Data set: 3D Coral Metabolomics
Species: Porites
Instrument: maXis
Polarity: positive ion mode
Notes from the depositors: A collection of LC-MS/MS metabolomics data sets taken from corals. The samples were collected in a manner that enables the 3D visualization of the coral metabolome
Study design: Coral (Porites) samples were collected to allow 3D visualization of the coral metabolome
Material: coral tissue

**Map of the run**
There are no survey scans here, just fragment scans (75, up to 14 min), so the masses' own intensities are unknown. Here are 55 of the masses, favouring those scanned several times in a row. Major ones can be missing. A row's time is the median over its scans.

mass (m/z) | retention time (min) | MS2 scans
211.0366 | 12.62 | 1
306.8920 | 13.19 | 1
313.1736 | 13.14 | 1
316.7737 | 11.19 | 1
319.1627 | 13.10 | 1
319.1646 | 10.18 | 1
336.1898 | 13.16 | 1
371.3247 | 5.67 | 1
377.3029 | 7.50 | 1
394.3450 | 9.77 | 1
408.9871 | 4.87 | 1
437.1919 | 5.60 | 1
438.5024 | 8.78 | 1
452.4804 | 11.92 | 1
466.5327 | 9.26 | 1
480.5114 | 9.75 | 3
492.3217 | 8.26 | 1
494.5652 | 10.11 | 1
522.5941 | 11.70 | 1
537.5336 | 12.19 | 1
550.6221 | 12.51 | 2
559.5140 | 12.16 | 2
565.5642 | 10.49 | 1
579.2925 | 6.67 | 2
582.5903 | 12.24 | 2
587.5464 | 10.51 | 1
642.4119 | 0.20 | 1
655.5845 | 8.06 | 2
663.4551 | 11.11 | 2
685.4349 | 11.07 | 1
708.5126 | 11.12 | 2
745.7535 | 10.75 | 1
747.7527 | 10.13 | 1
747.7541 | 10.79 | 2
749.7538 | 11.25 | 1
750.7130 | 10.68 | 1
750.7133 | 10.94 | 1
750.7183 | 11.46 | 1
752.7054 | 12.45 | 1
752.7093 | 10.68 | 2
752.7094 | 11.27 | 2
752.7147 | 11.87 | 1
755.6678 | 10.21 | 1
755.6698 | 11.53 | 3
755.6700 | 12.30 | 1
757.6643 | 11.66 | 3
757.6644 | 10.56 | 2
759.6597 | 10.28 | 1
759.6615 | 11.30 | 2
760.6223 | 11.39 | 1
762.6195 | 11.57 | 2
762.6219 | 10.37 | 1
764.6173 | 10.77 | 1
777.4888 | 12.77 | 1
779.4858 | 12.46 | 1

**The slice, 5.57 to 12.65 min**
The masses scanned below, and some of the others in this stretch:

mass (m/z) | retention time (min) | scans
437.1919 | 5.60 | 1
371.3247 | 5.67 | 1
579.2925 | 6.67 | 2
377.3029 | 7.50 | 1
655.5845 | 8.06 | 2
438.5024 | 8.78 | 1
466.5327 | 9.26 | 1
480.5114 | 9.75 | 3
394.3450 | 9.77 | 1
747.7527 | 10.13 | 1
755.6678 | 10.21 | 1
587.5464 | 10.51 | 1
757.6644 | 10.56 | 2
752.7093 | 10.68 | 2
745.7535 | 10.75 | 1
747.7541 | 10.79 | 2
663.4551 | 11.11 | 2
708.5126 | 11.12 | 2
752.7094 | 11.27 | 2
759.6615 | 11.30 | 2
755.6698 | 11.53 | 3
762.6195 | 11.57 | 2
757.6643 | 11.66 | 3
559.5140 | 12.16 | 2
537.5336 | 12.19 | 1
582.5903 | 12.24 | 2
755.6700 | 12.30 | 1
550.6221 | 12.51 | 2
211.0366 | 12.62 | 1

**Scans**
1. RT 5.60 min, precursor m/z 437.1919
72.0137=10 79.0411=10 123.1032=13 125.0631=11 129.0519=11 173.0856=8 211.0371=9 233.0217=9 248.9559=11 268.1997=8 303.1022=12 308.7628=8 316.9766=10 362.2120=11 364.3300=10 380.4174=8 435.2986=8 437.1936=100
Tentative composition C24H30NaO6+. This ion alone may not settle the call.

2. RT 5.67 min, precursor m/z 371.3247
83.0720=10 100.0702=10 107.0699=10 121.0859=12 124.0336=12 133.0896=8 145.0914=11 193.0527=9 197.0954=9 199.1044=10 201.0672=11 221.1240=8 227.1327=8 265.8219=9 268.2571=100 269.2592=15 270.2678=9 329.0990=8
Tentative composition C21H43N2O3+. A better scan would help confirm this. Some main peaks are unassigned, so the spectrum may be mixed.

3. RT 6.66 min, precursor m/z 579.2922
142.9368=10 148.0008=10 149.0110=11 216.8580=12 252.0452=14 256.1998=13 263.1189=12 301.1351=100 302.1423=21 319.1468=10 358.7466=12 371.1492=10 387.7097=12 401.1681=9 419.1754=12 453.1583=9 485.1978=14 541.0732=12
Tentative composition C32H44NaO8+. A better scan would help confirm this. Some main peaks are unassigned, so the spectrum may be mixed.

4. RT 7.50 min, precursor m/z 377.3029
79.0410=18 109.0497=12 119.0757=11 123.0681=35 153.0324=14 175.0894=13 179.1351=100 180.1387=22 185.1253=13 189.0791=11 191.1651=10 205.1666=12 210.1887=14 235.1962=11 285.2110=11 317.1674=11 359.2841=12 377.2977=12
Tentative composition C24H41O3+. A better scan would help confirm this. Some main peaks are unassigned, so the spectrum may be mixed.

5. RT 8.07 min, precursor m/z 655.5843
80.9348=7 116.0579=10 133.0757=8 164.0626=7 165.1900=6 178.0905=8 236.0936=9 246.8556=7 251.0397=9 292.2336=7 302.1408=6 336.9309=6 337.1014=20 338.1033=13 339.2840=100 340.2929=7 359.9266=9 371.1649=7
Tentative composition C38H80NaO6+. A better scan would help confirm this.

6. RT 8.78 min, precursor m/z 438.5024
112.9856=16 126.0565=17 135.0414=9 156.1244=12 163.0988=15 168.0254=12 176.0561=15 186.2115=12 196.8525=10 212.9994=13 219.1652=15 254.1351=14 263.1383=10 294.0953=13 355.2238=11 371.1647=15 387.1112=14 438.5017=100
Tentative composition C30H64N+. A better scan would help confirm this. Some main peaks are unassigned, so the spectrum may be mixed.

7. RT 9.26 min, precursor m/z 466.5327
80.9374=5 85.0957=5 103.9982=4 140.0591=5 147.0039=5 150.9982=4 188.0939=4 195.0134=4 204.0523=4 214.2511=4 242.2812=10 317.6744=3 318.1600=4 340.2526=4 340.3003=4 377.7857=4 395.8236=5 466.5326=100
Tentative composition C32H68N+. A better scan would help confirm this.

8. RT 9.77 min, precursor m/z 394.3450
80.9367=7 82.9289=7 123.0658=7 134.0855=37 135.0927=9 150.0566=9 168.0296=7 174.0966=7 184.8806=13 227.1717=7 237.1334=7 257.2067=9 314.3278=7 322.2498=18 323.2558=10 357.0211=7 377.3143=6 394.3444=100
Tentative composition C28H44N+. A better scan would help confirm this.

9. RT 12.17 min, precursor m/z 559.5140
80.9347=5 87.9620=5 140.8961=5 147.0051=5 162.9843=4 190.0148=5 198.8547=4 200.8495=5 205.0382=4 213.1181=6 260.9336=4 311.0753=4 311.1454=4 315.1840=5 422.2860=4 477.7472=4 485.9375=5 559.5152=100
Tentative composition C34H68N2NaO2+. This ion alone may not settle the call.

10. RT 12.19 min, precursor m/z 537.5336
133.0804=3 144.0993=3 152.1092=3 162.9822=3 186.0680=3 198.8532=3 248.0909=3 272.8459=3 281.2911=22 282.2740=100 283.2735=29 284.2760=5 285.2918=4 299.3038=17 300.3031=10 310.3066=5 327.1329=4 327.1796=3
Tentative composition C34H69N2O2+. Some main peaks are unassigned, so the spectrum may be mixed.

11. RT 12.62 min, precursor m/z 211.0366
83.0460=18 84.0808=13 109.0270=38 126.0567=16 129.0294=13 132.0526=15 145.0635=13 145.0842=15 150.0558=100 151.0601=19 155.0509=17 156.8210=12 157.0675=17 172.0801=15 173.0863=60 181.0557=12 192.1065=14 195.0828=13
No confident match or formula.

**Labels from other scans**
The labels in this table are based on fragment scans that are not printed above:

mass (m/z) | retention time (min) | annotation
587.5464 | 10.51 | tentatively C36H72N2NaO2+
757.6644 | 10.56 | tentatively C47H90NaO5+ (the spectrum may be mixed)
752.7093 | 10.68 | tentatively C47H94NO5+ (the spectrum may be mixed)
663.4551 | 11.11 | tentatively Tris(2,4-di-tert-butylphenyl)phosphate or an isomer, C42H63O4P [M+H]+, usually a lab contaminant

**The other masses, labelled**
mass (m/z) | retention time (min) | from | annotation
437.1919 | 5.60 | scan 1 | tentatively C24H30NaO6+
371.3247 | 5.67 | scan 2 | tentatively C21H43N2O3+ (the spectrum may be mixed)
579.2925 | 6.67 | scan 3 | tentatively C32H44NaO8+ (the spectrum may be mixed)
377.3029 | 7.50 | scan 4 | tentatively C24H41O3+ (the spectrum may be mixed)
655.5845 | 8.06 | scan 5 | tentatively C38H80NaO6+
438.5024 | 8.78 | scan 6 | tentatively C30H64N+ (the spectrum may be mixed)
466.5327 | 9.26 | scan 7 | tentatively C32H68N+
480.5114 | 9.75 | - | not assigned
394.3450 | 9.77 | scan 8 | tentatively C28H44N+
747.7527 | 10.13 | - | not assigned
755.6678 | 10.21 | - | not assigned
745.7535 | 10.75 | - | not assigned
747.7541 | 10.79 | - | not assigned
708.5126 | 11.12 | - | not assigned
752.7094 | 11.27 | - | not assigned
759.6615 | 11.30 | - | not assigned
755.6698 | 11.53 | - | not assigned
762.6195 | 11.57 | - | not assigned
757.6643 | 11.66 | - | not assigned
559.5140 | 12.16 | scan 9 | tentatively C34H68N2NaO2+
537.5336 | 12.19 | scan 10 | tentatively C34H69N2O2+ (the spectrum may be mixed)
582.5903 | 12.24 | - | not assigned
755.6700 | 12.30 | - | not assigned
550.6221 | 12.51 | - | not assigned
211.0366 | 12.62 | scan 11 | not assigned